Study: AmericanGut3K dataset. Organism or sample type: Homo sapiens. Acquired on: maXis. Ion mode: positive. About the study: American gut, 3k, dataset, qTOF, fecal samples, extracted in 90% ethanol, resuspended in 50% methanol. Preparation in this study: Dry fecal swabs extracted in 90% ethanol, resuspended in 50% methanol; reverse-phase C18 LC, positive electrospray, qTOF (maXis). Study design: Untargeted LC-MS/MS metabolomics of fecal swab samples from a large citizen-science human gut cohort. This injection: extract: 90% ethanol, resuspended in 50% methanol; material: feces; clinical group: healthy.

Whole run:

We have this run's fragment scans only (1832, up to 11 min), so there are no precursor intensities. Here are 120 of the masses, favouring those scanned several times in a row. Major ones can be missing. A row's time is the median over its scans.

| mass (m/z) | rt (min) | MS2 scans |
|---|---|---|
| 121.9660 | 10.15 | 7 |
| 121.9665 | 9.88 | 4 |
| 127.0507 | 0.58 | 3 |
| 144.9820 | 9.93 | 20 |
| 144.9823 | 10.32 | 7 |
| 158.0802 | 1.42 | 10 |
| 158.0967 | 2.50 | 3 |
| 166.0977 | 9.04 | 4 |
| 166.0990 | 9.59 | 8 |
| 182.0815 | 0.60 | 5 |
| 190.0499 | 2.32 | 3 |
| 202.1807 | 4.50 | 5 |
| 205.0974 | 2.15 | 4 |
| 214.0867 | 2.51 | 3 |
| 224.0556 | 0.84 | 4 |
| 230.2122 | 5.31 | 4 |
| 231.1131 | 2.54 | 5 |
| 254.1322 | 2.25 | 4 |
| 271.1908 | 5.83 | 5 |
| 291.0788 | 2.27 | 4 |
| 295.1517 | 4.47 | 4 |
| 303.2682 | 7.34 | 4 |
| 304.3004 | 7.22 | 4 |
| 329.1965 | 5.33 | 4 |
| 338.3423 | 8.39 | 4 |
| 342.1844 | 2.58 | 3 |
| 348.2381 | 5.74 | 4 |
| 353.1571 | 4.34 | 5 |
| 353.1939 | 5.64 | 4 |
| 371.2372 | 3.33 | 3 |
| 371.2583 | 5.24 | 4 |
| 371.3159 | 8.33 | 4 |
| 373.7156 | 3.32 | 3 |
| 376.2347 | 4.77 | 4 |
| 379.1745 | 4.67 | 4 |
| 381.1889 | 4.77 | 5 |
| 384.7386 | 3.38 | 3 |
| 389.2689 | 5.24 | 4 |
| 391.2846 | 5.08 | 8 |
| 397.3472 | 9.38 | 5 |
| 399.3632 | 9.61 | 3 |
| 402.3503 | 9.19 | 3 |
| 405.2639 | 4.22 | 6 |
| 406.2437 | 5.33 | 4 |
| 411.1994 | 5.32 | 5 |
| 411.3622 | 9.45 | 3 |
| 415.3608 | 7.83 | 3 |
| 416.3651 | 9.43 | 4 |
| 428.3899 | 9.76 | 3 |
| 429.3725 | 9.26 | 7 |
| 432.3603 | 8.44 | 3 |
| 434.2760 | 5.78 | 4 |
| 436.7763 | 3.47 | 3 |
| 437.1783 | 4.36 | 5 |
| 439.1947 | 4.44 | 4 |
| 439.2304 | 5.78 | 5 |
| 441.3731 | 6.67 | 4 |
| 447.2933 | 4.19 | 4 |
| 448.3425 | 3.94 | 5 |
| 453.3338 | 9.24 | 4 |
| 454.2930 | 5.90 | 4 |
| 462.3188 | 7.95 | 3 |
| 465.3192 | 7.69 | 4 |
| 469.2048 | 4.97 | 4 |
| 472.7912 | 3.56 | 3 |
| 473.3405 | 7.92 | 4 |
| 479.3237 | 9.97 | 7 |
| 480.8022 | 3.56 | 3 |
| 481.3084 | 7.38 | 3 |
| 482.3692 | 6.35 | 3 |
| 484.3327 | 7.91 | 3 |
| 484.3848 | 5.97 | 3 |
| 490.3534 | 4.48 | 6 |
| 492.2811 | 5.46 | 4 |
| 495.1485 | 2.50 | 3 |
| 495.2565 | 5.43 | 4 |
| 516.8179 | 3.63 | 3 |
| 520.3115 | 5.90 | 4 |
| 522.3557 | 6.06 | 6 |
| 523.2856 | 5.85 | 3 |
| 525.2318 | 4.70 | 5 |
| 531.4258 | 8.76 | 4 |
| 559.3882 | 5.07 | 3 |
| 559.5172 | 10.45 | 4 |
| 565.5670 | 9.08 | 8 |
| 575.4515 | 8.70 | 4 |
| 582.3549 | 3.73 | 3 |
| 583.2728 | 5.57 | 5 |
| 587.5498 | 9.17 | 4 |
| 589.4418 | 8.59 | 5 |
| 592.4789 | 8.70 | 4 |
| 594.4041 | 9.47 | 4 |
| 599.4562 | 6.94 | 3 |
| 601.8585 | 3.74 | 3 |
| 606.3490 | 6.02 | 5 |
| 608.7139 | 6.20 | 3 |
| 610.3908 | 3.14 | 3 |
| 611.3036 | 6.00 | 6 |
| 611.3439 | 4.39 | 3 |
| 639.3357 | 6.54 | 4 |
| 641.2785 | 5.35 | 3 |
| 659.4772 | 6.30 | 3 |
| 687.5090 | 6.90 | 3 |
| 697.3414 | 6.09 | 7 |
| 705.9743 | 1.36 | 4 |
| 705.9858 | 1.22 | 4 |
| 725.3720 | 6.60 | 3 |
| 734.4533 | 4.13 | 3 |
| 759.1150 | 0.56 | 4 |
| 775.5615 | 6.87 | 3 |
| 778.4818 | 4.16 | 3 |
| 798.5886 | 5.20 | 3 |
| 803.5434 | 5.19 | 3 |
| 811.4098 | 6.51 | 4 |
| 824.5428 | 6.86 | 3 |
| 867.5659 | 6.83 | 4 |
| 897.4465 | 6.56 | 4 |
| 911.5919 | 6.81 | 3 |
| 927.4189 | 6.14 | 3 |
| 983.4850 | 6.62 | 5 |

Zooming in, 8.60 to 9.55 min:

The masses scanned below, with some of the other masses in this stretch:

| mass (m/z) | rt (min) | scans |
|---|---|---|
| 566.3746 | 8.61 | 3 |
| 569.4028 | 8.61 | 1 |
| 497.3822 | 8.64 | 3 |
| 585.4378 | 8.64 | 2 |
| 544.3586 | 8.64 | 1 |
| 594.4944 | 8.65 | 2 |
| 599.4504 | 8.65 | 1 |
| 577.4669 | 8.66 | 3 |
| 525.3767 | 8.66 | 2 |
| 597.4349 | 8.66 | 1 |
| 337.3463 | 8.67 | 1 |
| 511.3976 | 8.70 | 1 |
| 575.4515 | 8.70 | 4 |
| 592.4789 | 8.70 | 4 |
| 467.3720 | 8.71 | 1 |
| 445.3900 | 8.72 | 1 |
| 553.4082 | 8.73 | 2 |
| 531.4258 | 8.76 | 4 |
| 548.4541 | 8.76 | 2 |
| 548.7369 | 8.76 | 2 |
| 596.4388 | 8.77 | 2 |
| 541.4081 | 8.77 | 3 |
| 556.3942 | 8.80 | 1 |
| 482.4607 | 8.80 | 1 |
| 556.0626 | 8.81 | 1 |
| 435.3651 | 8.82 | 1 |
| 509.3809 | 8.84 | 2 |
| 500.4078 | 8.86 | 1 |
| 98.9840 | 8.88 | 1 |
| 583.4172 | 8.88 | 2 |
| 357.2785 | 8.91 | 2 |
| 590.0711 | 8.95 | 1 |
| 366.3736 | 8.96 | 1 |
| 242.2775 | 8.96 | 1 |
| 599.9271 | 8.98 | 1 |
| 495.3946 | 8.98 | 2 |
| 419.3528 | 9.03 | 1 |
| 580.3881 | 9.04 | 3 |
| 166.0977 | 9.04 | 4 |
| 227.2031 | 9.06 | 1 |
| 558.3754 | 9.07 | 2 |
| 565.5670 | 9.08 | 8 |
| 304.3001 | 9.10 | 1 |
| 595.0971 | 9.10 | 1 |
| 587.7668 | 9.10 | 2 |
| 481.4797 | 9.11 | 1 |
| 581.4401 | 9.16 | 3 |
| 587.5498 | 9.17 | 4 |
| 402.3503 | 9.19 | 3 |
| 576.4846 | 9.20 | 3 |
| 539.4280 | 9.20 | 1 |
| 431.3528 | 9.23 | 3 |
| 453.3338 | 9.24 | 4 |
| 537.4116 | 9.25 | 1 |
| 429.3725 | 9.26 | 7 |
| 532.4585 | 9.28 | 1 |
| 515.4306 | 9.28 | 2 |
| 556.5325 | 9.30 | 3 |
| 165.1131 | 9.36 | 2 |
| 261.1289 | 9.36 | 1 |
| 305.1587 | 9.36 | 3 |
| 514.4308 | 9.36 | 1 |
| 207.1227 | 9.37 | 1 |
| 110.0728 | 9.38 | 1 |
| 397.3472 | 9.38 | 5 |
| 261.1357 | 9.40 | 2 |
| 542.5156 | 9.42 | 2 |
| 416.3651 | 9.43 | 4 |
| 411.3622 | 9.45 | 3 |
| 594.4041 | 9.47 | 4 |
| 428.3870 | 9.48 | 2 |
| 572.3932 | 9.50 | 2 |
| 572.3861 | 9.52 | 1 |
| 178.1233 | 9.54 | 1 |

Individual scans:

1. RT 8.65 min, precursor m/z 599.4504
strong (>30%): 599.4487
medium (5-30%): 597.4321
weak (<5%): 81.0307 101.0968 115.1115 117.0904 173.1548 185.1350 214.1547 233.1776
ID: Best ion formula, uncertain: C32H64NaO8+. A better scan would help confirm this.

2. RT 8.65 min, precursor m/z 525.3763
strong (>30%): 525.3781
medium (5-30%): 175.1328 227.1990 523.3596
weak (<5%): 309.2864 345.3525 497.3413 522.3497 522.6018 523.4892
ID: The ion is C28H54NaO7+. Another ion of the same compound would help confirm this.

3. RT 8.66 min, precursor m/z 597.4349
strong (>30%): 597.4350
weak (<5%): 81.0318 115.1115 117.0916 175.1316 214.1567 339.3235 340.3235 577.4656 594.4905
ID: Best ion formula, uncertain: C32H62NaO8+. Another ion of the same compound would help confirm this.

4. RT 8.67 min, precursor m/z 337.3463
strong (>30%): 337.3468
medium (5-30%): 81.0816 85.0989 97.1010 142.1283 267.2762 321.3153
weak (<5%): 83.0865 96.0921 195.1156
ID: The ion is C23H45O+. A better scan would help confirm this.

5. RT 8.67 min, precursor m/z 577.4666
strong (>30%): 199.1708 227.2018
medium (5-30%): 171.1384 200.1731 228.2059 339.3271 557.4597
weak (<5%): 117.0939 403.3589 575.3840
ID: Best ion formula, uncertain: C32H65O8+. A better scan would help confirm this.
Peak assignments:
  171.1384 C10H19O2+
  227.2018 C14H27O2+
  339.3271 C22H43O2+
Possible structures for C32H64O8 [M+H]+ (probability):
  0.07 CCCCCCCCCCCCCCCCCC(=O)OCCCCOCCOCCOCCOCCOCCO
  0.05 CCCCCCCCCCCC(=O)OCCOCCOCCOCCOCCOCCOCCCCCCCC
  0.88 not listed

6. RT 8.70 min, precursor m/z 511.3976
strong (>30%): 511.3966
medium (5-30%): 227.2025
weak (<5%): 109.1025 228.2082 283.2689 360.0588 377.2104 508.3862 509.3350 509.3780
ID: Best ion formula, uncertain: C28H56NaO6+. A better scan would help confirm this.

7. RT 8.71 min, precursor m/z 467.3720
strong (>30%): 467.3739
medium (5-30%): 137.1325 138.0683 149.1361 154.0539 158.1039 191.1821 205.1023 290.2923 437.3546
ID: Best ion formula, uncertain: C26H52NaO5+. Another ion of the same compound would help confirm this.

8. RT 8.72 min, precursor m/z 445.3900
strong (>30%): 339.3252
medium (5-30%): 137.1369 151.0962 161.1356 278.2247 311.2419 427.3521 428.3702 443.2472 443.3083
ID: Best ion formula, uncertain: C26H53O5+.
Peak assignments:
  151.0962 C6H15O4+
  339.3252 C22H43O2+
Possible structures for C26H52O5 [M+H]+ (probability):
  0.19 2-[2-(2-hydroxyethoxy)ethoxy]ethyl icosanoate, CCCCCCCCCCCCCCCCCCCC(=O)OCCOCCOCCO
  0.81 not listed

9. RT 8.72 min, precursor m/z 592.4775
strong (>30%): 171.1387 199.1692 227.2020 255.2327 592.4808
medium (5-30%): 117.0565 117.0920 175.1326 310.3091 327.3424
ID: Best ion formula, uncertain: C32H66NO8+. Another ion of the same compound would help confirm this.
Peak assignments:
  117.0920 C6H13O2+
  171.1387 C10H19O2+
  175.1326 C9H19O3+
  199.1692 C12H23O2+
  255.2327 C16H31O2+
  592.4808 C32H66NO8+ precursor

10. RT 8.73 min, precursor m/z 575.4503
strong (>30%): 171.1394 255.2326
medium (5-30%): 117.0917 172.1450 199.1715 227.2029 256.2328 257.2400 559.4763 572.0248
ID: The ion is C32H63O8+. A better scan would help confirm this.

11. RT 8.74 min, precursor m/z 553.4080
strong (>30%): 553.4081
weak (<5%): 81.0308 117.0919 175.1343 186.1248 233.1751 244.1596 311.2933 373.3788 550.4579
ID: Best ion formula, uncertain: C30H58NaO7+. Another ion of the same compound would help confirm this.

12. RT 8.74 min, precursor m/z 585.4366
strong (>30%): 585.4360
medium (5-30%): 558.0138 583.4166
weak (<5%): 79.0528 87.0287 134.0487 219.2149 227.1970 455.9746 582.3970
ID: Best ion formula, uncertain: C33H61O8+. A better scan would help confirm this.

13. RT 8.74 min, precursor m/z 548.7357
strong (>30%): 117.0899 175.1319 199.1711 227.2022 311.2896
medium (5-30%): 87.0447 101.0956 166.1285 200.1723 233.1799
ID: By mass alone: 87.0447 C4H7O2+.

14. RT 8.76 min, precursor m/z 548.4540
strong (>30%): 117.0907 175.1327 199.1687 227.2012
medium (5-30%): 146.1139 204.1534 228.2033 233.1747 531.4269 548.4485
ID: Best ion formula, uncertain: C30H62NO7+. A better scan would help confirm this.
Peak assignments:
  117.0907 C6H13O2+
  175.1327 C9H19O3+
  199.1687 C12H23O2+
  227.2012 C14H27O2+
  233.1747 C12H25O4+
  531.4269 C30H59O7+
  548.4485 C30H62NO7+ precursor

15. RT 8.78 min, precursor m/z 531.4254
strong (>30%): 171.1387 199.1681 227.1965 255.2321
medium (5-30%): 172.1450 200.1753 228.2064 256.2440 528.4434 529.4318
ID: The ion is C30H59O7+. A better scan would help confirm this.
Peak assignments:
  171.1387 C10H19O2+
  255.2321 C16H31O2+

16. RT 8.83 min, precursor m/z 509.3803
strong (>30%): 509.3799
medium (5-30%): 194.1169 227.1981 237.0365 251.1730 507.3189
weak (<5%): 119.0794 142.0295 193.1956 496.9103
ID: Best ion formula, uncertain: C28H54NaO6+. Another ion of the same compound would help confirm this.

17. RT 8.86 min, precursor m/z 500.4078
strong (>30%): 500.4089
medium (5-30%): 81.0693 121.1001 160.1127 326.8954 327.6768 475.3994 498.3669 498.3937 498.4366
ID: By mass alone: 160.1127 C11H14N+, 81.0693 C6H9+.

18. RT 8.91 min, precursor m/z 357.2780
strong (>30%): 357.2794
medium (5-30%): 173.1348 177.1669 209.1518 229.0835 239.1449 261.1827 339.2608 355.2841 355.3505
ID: The ion is C24H37O2+. A better scan would help confirm this.

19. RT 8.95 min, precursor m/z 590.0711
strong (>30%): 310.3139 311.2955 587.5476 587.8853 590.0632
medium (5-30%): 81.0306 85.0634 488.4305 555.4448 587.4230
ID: Reads as inorganic or metal-containing ion. A better scan would help confirm this.

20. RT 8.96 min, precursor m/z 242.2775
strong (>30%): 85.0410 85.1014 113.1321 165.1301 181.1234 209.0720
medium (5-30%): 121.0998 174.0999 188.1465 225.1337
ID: Unknown.

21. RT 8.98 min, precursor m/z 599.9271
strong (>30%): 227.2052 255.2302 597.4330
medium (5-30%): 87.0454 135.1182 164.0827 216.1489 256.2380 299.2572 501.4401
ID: No confident match or formula.

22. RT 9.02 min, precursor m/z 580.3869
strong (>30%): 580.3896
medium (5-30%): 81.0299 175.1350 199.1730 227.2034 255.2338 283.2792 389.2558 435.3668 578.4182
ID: No confident match or formula.

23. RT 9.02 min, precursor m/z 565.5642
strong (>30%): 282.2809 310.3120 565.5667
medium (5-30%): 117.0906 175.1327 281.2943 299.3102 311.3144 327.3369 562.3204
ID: Best ion formula, uncertain: C36H73N2O2+. A better scan would help confirm this.
Peak assignments:
  117.0906 C6H13O2+
  281.2943 C18H37N2+
  310.3120 C20H40NO+
  327.3369 C20H43N2O+
  565.5667 C36H73N2O2+ precursor
Possible structures for C36H72N2O2 [M+H]+ (probability):
  0.20 N-[2-(hexadecanoylamino)ethyl]octadecanamide, CCCCCCCCCCCCCCCCCC(=O)NCCNC(=O)CCCCCCCCCCCCCCC
  0.11 N-[4-(hexadecanoylamino)butyl]hexadecanamide, CCCCCCCCCCCCCCCC(=O)NCCCCNC(=O)CCCCCCCCCCCCCCC
  0.69 not listed

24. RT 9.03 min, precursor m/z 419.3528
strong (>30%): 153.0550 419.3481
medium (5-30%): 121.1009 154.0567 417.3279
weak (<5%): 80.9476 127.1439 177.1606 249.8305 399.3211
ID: Best ion formula, uncertain: C27H47O3+. A better scan would help confirm this.
Peak assignments:
  121.1009 C9H13+
  153.0550 C8H9O3+
  419.3481 C27H47O3+ precursor

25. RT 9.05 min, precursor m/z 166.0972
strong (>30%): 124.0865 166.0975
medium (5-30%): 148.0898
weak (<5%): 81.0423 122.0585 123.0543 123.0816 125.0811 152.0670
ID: Likely formula C8H11N3O ([M+H]+, ion C8H12N3O+). Likely class: Organonitrogen compounds. A better scan would help confirm this.
Peak assignments:
  124.0865 C6H10N3+
  166.0975 C8H12N3O+ precursor
Possible structures for C8H11N3O [M+H]+ (probability):
  0.07 N-(2,5-dimethylpyrimidin-4-yl)acetamide, CC(=O)Nc1nc(C)ncc1C (in silico)
  0.06 N-(2,6-dimethylpyrimidin-4-yl)acetamide, CC(=O)Nc1cc(C)nc(C)n1 (in silico)
  0.05 N-(4,6-dimethylpyrimidin-2-yl)acetamide, CC(=O)Nc1nc(C)cc(C)n1
  0.82 not listed

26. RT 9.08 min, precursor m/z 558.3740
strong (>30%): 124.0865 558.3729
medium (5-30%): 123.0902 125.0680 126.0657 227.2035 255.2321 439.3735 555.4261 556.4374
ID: By mass alone: 126.0657 C5H8N3O+, 124.0865 C6H10N3+.

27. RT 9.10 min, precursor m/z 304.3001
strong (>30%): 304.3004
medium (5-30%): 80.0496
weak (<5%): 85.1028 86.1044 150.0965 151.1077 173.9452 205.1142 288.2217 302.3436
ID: Tentatively Cetylpyridinium, CCCCCCCCCCCCCCCC[n+]1ccccc1 or a related isomer (C21H38N, [M]+).

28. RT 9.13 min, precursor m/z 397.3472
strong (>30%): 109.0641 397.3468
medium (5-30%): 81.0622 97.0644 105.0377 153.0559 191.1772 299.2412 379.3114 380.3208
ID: Best ion formula, uncertain: C28H45O+.

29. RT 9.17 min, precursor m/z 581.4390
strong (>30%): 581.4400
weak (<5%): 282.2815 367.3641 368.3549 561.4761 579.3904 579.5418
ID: Best ion formula, uncertain: C32H62NaO7+. A better scan would help confirm this.

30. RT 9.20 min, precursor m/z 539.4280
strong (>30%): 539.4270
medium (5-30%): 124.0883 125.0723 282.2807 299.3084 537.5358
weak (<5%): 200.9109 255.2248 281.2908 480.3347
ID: Best ion formula, uncertain: C30H60NaO6+. Another ion of the same compound would help confirm this.

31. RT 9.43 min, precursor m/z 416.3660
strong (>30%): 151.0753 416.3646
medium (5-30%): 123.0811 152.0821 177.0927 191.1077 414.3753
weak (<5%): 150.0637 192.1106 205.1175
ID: By mass alone: 152.0821 C7H10N3O+, 123.0811 C8H11O+.

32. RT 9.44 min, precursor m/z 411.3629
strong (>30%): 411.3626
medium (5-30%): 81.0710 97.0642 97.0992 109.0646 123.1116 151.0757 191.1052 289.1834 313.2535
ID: Best ion formula, uncertain: C29H47O+.

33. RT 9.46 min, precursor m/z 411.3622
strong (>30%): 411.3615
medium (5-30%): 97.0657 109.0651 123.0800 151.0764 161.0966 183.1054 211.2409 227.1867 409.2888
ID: Best ion formula, uncertain: C29H47O+.

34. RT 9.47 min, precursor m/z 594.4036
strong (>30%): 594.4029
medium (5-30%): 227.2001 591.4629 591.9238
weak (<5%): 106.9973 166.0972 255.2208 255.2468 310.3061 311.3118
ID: By mass alone: 166.0972 C8H12N3O+.

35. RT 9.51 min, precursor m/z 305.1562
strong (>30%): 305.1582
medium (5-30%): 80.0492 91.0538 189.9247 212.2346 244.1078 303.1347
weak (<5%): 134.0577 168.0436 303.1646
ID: By mass alone: 91.0538 C7H7+, 80.0492 C5H6N+. Possible markers: 91.0538 (benzyl or tropylium).

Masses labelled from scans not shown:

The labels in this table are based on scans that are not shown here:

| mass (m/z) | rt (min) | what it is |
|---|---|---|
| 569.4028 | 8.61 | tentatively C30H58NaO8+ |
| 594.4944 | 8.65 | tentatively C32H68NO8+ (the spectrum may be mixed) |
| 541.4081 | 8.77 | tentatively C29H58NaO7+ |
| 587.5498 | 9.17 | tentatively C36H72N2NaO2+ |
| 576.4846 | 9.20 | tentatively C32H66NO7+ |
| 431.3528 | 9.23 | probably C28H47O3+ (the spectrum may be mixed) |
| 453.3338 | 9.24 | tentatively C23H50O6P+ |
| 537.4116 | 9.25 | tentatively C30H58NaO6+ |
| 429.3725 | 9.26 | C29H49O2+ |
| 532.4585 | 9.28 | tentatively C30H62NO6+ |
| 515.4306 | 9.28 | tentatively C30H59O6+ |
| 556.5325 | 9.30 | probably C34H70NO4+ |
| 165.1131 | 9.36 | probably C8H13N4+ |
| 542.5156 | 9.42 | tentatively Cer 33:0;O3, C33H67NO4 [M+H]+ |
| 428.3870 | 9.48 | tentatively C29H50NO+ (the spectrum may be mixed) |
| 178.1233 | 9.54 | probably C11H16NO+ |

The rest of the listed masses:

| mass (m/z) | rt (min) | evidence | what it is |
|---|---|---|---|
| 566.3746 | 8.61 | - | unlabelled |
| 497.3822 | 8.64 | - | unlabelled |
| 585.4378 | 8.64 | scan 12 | tentatively C33H61O8+ |
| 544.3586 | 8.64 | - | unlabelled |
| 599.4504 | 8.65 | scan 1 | tentatively C32H64NaO8+ |
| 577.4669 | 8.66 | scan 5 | tentatively C32H65O8+ |
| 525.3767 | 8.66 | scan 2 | probably C28H54NaO7+ |
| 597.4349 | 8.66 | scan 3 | tentatively C32H62NaO8+ |
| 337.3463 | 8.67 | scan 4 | probably C23H45O+ |
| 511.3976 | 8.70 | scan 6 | tentatively C28H56NaO6+ |
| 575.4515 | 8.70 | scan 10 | probably C32H63O8+ |
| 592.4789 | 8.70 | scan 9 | tentatively C32H66NO8+ |
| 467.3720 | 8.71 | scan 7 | tentatively C26H52NaO5+ |
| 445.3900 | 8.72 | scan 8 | tentatively C26H53O5+ |
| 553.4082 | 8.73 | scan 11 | tentatively C30H58NaO7+ |
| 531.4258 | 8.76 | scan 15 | probably C30H59O7+ |
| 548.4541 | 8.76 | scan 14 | tentatively C30H62NO7+ |
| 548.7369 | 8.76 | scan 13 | unlabelled |
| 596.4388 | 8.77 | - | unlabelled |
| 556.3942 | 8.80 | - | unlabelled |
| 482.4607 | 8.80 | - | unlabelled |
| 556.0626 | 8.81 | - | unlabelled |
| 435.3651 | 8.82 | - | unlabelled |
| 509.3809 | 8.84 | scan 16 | tentatively C28H54NaO6+ |
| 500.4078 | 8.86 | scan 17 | unlabelled |
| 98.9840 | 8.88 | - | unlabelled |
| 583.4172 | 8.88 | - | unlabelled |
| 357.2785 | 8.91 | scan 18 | probably C24H37O2+ |
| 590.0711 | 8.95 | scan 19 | probably an inorganic or metal-containing ion |
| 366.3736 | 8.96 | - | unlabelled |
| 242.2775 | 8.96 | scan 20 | unlabelled |
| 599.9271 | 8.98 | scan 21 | unlabelled |
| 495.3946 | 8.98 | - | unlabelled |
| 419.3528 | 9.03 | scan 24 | tentatively C27H47O3+ |
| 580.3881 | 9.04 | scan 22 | unlabelled |
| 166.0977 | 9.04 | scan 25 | probably C8H11N3O [M+H]+ |
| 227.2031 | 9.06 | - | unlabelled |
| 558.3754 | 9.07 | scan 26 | unlabelled |
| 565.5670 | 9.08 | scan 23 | tentatively C36H73N2O2+ |
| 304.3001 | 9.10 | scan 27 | tentatively Cetylpyridinium or an isomer, C21H38N [M]+, usually a lab contaminant |
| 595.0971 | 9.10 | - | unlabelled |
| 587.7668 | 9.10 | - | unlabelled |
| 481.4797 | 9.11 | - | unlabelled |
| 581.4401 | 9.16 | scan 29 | tentatively C32H62NaO7+ |
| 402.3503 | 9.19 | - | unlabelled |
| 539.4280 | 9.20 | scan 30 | tentatively C30H60NaO6+ |
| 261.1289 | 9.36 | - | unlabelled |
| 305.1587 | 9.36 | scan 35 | unlabelled |
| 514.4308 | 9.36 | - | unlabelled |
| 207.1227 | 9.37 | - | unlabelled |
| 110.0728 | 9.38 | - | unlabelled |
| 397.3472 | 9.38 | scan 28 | tentatively C28H45O+ |
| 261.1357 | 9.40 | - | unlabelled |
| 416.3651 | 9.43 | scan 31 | unlabelled |
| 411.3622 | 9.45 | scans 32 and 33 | tentatively C29H47O+ |
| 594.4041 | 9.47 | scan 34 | unlabelled |
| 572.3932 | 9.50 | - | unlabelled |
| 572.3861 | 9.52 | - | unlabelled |